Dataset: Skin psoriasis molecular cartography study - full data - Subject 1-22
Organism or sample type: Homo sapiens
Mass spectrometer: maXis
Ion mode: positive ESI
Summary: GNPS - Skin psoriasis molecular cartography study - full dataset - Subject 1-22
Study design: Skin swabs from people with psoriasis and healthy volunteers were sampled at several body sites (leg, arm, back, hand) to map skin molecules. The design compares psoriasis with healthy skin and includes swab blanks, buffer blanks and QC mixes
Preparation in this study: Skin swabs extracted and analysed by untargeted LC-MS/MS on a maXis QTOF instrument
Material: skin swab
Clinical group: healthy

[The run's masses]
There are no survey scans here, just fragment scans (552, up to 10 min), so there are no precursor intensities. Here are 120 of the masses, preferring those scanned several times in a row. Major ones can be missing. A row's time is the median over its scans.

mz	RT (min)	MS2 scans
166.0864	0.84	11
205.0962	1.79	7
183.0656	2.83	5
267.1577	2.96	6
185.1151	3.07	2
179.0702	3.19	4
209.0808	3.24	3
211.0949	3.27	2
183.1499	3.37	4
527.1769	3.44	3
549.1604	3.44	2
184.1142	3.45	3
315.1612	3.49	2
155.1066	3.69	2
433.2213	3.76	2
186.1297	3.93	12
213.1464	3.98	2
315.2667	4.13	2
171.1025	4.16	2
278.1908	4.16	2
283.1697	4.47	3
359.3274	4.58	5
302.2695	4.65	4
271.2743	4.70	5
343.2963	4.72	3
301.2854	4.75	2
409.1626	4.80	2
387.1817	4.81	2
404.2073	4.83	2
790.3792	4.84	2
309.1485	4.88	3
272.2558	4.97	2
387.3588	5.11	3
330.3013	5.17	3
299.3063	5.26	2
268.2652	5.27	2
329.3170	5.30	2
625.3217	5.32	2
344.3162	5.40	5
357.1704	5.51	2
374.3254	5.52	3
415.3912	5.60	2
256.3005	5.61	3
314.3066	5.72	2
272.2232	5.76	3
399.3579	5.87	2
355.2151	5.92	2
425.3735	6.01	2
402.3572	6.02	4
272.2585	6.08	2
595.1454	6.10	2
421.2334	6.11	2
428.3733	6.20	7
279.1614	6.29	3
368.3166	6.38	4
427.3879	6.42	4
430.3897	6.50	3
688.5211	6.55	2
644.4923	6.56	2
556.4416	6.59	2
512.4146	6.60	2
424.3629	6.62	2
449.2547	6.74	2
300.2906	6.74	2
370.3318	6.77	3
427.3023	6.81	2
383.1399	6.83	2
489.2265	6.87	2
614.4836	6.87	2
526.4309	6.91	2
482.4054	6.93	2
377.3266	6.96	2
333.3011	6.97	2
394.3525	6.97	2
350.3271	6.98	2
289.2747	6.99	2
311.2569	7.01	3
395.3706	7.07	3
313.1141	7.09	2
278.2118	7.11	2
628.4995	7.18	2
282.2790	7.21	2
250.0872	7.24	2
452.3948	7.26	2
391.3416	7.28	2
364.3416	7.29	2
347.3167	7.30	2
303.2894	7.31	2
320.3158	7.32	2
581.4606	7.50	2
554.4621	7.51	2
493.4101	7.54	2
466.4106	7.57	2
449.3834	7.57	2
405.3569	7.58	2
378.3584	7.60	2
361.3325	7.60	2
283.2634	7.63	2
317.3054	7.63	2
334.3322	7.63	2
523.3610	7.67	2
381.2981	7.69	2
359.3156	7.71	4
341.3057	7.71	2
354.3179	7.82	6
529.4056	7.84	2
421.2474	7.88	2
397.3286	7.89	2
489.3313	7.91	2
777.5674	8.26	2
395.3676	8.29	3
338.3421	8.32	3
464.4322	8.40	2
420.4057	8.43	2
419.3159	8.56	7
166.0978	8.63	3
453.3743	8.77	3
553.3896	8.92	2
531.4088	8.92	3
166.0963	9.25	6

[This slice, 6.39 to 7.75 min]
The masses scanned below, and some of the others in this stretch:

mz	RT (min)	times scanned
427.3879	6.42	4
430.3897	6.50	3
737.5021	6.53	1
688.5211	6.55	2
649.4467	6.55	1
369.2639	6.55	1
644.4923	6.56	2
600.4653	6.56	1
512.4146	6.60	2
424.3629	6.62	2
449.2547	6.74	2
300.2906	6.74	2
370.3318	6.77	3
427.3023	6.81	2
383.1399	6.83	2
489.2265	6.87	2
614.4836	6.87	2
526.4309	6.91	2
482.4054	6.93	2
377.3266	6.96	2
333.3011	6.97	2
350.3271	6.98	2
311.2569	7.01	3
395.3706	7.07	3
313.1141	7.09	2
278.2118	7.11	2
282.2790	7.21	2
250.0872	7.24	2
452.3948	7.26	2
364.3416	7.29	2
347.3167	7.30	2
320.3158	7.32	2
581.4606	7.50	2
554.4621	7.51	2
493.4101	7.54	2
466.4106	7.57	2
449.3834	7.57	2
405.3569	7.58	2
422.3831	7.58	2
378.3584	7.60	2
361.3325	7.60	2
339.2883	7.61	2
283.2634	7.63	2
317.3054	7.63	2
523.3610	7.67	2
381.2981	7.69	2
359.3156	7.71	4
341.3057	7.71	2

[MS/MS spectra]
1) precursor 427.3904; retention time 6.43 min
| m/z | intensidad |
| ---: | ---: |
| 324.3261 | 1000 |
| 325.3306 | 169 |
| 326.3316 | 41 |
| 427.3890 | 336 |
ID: [M+H]+ of C25H50N2O3; a weak lead is carboxymethyl-dimethyl-[3-(octadecanoylamino)propyl]azanium, CCCCCCCCCCCCCCCCCC(=O)NCCC[N+](C)(C)CC(=O)[O-] or something close to it. A better scan would help confirm this. Estimated probability 0.55.
Peak formulas, by exact mass: 324.3261: C21H42NO+ loss of C4H9NO2; 427.3890: precursor

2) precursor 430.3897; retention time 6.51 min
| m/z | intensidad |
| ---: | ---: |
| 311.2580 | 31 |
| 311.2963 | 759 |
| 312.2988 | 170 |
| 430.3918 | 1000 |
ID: Tentative composition C25H52NO4+. Estimated probability 0.70.
Peak formulas, by exact mass: 311.2963: C20H39O2+ loss of C5H13NO2; 430.3918: precursor

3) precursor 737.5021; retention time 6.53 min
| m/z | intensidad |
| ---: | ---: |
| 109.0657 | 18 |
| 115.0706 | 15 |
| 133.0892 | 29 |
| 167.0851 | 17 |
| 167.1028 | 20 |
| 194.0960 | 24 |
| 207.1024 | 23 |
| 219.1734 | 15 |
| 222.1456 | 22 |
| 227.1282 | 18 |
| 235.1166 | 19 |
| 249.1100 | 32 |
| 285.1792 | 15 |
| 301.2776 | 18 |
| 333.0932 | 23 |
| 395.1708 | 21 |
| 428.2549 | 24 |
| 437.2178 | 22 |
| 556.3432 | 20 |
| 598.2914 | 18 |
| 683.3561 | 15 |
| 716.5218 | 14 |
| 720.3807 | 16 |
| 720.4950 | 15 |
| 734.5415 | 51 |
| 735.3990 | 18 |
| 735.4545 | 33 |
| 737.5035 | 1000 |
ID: Tentative composition C36H74NaO13+. This ion alone may not settle the call.

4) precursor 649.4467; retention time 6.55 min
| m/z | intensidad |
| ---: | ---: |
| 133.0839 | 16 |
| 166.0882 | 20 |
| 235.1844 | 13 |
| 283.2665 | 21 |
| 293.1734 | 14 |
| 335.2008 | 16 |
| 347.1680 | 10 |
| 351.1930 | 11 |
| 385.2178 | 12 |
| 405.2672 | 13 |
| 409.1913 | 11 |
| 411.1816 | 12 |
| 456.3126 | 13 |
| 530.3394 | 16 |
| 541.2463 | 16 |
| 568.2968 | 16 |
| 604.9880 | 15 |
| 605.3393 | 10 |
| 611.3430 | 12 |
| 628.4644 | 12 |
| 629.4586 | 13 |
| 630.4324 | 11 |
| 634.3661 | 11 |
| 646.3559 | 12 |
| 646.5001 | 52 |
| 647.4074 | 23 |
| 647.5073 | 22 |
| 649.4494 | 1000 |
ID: Tentative composition C32H66NaO11+. This ion alone may not settle the call.

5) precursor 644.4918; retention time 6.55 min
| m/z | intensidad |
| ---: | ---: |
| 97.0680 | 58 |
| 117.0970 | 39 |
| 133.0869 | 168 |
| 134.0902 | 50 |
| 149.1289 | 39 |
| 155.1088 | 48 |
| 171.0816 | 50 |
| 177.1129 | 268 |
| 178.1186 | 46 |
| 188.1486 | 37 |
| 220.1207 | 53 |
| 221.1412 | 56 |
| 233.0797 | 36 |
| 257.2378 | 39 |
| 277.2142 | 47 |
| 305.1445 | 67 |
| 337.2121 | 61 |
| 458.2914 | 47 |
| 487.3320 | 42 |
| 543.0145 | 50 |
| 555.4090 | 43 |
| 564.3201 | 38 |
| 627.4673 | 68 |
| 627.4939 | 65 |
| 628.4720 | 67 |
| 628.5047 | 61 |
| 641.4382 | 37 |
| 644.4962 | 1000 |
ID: Tentative composition C32H70NO11+.

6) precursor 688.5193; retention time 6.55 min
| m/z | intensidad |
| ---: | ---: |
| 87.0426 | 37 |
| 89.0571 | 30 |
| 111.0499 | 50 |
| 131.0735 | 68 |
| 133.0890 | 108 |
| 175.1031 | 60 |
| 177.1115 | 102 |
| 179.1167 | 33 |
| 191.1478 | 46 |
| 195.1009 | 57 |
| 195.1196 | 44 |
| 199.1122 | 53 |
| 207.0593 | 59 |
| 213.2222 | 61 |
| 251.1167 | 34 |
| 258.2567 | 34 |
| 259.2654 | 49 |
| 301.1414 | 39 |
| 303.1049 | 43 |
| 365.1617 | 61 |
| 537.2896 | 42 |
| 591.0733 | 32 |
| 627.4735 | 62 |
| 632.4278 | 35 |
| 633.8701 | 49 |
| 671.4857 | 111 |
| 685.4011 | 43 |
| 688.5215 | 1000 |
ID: Tentative composition C34H74NO12+.

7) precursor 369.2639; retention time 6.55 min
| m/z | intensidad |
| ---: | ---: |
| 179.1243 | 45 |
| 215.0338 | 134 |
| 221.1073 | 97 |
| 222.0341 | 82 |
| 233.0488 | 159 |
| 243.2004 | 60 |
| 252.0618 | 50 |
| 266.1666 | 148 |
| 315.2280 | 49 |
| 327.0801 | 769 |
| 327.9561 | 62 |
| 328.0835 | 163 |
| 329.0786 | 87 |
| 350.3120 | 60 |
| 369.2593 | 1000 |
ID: Tentative composition C19H38NaO5+. This ion alone may not settle the call.

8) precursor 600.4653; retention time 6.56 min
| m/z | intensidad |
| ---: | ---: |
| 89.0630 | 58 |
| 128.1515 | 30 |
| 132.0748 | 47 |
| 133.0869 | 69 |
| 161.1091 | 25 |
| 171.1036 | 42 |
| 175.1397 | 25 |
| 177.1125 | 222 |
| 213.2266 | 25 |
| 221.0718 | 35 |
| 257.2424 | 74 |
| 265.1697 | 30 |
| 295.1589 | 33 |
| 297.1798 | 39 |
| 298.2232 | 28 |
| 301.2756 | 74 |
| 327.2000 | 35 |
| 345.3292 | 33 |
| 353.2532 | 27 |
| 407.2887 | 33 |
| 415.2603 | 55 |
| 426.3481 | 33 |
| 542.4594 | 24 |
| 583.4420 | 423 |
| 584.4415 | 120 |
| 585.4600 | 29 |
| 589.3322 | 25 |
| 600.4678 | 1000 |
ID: [M+NH4]+ of C30H62O10; a weak lead is Polidocanol, CCCCCCCCCCCCOCCOCCOCCOCCOCCOCCOCCOCCOCCO or something close to it. Estimated probability 0.58. Likely class: Organooxygen compounds.
Peak formulas, by exact mass: 133.0869: C6H13O3+; 177.1125: C8H17O4+; 327.2000: C14H31O8+; 353.2532: C17H37O7+; 583.4420: C30H63O10+ loss of NH3; 600.4678: precursor

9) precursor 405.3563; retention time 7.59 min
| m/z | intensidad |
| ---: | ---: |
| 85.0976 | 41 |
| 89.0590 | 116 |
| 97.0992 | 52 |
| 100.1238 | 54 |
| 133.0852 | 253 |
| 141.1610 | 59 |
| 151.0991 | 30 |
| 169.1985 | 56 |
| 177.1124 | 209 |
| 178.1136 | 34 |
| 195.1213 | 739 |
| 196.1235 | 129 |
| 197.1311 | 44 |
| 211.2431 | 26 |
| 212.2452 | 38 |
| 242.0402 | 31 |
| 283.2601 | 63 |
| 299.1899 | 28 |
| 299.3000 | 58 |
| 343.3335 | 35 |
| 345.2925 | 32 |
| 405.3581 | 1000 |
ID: [M+H]+ of C23H48O5; a weak lead is 2-[2-[2-(2-pentadecoxyethoxy)ethoxy]ethoxy]ethanol, CCCCCCCCCCCCCCCOCCOCCOCCOCCO or something close to it. Estimated probability 0.64. Likely class: Organooxygen compounds.
Peak formulas, by exact mass: 195.1213: C8H19O5+; 405.3581: precursor

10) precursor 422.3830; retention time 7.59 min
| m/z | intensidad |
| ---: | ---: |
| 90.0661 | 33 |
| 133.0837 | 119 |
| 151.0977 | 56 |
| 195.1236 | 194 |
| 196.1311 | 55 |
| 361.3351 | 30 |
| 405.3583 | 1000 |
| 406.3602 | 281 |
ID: Elutes with scan 9, and together they fit one molecule, C23H48O5, as [M+H]+ there and [M+NH4]+ here. That would make the ion C23H52NO5+.
Ranked candidates for C23H48O5 [M+NH4]+: 2-[2-[2-(2-pentadecoxyethoxy)ethoxy]ethoxy]ethanol, CCCCCCCCCCCCCCCOCCOCCOCCOCCO: 24%; something else: 76%
Peak formulas, by exact mass: 195.1236: C8H19O5+; 405.3583: C23H49O5+ loss of NH3

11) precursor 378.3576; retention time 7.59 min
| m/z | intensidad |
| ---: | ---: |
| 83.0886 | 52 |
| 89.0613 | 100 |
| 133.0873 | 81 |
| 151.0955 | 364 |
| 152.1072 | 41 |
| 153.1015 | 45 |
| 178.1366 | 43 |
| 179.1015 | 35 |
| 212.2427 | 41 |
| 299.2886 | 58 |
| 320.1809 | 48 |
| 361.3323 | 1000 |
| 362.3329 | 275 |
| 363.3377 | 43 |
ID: Ion C21H48NO4+, likely [M+NH4]+ of C21H44O4; structure open. A better scan would help confirm this. Estimated probability 0.92.
Peak formulas, by exact mass: 151.0955: C6H15O4+; 361.3323: C21H45O4+ loss of NH3

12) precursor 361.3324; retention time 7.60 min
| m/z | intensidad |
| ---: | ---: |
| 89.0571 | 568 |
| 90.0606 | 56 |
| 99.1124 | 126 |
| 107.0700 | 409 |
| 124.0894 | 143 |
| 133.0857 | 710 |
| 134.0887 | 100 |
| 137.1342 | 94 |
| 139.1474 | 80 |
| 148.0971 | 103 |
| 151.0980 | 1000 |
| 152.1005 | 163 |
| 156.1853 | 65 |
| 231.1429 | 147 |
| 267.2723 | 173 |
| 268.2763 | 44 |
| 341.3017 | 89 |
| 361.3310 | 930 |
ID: Comes out with scan 11, and together they fit one molecule, C21H44O4, as [M+NH4]+ there and [M+H]+ here. The ion is then C21H45O4+.

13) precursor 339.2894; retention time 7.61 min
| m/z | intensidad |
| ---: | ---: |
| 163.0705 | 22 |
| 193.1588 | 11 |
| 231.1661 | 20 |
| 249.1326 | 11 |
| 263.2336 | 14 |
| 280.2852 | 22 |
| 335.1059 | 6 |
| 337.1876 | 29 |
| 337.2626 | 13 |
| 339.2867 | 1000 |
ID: Tentative composition C21H39O3+. A better scan would help confirm this.

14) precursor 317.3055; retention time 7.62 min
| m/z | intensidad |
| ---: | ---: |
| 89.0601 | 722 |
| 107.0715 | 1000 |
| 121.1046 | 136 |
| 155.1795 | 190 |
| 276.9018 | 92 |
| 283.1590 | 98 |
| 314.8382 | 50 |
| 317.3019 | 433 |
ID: Tentative composition C19H41O3+. A better scan would help confirm this.

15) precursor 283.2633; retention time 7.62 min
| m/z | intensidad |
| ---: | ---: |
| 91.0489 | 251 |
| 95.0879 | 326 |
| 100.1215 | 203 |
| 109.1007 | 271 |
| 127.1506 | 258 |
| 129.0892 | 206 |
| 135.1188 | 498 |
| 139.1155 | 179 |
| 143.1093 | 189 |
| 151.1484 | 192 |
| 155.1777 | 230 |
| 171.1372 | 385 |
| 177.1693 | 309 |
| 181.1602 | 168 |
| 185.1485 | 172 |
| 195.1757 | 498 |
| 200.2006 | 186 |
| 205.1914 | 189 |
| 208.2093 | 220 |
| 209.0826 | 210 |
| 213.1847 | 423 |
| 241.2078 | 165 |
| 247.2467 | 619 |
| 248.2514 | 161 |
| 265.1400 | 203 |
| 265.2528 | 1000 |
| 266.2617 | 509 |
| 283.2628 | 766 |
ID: Composition C18H35O2+; not identified further. Some main peaks are unassigned, so the spectrum may be mixed.

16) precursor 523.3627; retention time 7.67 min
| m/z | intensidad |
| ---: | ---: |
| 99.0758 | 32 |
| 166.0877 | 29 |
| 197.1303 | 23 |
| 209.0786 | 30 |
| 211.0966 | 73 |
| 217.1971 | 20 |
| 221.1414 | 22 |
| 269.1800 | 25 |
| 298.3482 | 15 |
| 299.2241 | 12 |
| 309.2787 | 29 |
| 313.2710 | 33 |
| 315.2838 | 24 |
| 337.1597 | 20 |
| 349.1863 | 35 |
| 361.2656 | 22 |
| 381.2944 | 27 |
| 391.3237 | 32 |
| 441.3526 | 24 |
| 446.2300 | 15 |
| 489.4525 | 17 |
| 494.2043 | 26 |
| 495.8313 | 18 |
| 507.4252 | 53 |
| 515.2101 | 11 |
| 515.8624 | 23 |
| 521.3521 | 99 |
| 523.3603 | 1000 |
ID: Tentative composition C28H52NaO7+. A better scan would help confirm this.

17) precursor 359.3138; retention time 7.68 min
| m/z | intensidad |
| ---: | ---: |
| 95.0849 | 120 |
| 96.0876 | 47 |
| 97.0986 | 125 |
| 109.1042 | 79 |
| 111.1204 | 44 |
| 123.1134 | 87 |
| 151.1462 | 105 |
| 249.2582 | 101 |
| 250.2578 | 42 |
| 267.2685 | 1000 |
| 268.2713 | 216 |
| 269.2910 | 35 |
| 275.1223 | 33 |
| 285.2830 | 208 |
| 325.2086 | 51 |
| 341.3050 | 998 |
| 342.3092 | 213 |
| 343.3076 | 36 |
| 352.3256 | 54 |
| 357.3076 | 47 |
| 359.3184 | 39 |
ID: A weak lead: MG 18:0, C21H42O4, [M+H]+. A better scan would help confirm this. Estimated probability 0.69.
Peak formulas, by exact mass: 95.0849: C7H11+; 249.2582: C18H33+; 267.2685: C18H35O+ loss of C3H8O3; 341.3050: C21H41O3+ loss of H2O; 359.3184: precursor

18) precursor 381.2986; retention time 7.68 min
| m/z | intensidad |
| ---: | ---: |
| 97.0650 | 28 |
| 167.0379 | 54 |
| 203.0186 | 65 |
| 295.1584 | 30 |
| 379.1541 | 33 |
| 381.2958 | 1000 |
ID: Appears at about the same time as scan 17, and together they fit one molecule, C21H42O4, as [M+H]+ there and [M+Na]+ here. That would make the ion C21H42NaO4+.

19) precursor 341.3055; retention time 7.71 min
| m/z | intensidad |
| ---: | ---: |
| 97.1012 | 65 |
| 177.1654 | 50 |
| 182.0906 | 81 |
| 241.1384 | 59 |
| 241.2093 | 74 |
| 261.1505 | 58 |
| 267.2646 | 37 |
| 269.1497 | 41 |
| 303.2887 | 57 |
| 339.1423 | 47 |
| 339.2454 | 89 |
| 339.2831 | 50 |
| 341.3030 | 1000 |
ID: Elutes with scan 17, and together they fit one molecule, C21H42O4, as [M+H]+ there and [M+H-H2O]+ here. The ion is then C21H41O3+.

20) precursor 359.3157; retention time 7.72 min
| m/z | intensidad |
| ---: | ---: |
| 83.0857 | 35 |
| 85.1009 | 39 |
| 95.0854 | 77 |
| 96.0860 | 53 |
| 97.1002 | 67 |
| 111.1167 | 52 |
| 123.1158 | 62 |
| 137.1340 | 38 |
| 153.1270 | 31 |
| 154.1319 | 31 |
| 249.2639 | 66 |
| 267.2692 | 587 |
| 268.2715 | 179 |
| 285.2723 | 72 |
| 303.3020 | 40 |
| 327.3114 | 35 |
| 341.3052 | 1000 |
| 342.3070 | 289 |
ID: Probably MG 18:0, C21H42O4, as [M+H]+. Estimated probability 0.74.
Peak formulas, by exact mass: 95.0854: C7H11+; 97.1002: C7H13+; 111.1167: C8H15+; 123.1158: C9H15+; 267.2692: C18H35O+ loss of C3H8O3; 341.3052: C21H41O3+ loss of H2O

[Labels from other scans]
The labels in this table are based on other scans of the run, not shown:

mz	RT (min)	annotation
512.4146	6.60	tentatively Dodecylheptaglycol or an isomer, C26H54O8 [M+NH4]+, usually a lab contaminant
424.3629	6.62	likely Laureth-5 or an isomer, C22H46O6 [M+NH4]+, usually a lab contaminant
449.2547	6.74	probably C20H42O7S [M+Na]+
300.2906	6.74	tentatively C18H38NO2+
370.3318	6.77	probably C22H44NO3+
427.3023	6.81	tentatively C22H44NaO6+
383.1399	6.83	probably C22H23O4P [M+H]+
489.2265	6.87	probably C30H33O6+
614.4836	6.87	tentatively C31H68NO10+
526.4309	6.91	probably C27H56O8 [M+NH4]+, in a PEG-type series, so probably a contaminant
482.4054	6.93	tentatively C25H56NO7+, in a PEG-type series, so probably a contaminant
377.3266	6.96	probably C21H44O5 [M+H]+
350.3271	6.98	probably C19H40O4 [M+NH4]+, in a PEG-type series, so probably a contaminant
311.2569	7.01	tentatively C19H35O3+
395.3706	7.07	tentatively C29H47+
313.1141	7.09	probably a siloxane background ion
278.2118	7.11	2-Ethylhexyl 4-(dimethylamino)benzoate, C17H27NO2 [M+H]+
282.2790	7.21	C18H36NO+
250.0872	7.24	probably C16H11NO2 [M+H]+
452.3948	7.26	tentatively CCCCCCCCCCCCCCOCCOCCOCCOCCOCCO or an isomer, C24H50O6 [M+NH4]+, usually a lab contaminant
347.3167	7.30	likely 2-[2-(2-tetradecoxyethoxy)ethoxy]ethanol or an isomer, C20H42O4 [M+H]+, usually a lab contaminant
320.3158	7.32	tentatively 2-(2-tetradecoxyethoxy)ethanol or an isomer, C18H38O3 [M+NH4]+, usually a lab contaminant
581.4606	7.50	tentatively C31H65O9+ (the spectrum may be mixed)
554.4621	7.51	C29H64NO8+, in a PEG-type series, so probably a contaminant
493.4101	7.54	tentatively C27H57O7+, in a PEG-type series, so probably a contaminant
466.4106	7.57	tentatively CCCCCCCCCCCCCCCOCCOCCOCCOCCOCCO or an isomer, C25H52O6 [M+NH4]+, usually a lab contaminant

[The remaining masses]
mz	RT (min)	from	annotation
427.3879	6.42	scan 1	tentatively carboxymethyl-dimethyl-[3-(octadecanoylamino)propyl]azanium or an isomer, C25H50N2O3 [M+H]+, usually a lab contaminant
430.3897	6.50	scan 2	tentatively C25H52NO4+
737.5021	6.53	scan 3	tentatively C36H74NaO13+
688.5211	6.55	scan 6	tentatively C34H74NO12+, in a PEG-type series, so probably a contaminant
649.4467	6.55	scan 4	tentatively C32H66NaO11+
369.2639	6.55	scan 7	tentatively C19H38NaO5+
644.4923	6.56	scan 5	tentatively C32H70NO11+, in a PEG-type series, so probably a contaminant
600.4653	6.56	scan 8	tentatively Polidocanol or an isomer, C30H62O10 [M+NH4]+, usually a lab contaminant
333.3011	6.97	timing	probably [M+H]+ of the molecule that gives 350.3271 (C19H40O4), in a PEG-type series, so probably a contaminant
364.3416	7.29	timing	probably [M+NH4]+ of the molecule that gives 347.3167 (likely 2-[2-(2-tetradecoxyethoxy)ethoxy]ethanol or an isomer), usually a lab contaminant
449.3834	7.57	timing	probably [M+H]+ of the molecule that gives 466.4106 (tentatively CCCCCCCCCCCCCCCOCCOCCOCCOCCOCCO or an isomer), usually a lab contaminant
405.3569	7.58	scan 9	tentatively 2-[2-[2-(2-pentadecoxyethoxy)ethoxy]ethoxy]ethanol or an isomer, C23H48O5 [M+H]+, usually a lab contaminant
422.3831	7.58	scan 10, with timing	probably [M+NH4]+ of the molecule that gives 405.3569 (C23H48O5), usually a lab contaminant
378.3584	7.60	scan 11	probably C21H44O4 [M+NH4]+, in a PEG-type series, so probably a contaminant
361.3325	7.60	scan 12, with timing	probably [M+H]+ of the molecule that gives 378.3584 (C21H44O4), in a PEG-type series, so probably a contaminant
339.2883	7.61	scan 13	tentatively C21H39O3+
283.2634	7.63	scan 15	probably C18H35O2+ (the spectrum may be mixed)
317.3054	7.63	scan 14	tentatively C19H41O3+, in a PEG-type series, so probably a contaminant
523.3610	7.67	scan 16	tentatively C28H52NaO7+
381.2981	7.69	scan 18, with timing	probably [M+Na]+ of the molecule that gives 359.3156 (likely MG 18:0)
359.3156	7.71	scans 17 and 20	likely MG 18:0, C21H42O4 [M+H]+
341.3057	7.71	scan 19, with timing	probably [M+H-H2O]+ of the molecule that gives 359.3156 (likely MG 18:0)

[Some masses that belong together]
- At 6.98 min, 2 masses probably come from one molecule, C19H40O4, in a PEG-type series, so probably a contaminant: 350.3271 [M+NH4]+ and 333.3011 [M+H]+.
- At 7.30 min, 2 masses probably come from one molecule, likely 2-[2-(2-tetradecoxyethoxy)ethoxy]ethanol or an isomer (C20H42O4), usually a lab contaminant: 347.3167 [M+H]+ and 364.3416 [M+NH4]+.
- At 7.57 min, 2 masses probably come from one molecule, tentatively CCCCCCCCCCCCCCCOCCOCCOCCOCCOCCO or an isomer (C25H52O6), usually a lab contaminant: 466.4106 [M+NH4]+ and 449.3834 [M+H]+.
- At 7.58 min, 2 masses probably come from one molecule, tentatively 2-[2-[2-(2-pentadecoxyethoxy)ethoxy]ethoxy]ethanol or an isomer (C23H48O5), usually a lab contaminant: 405.3569 [M+H]+ and 422.3831 [M+NH4]+.
- At 7.60 min, 2 masses probably come from one molecule, C21H44O4, in a PEG-type series, so probably a contaminant: 378.3584 [M+NH4]+ and 361.3325 [M+H]+.
- At 7.71 min, 3 masses probably come from one molecule, likely MG 18:0 (C21H42O4): 359.3156 [M+H]+, 381.2981 [M+Na]+ and 341.3057 [M+H-H2O]+.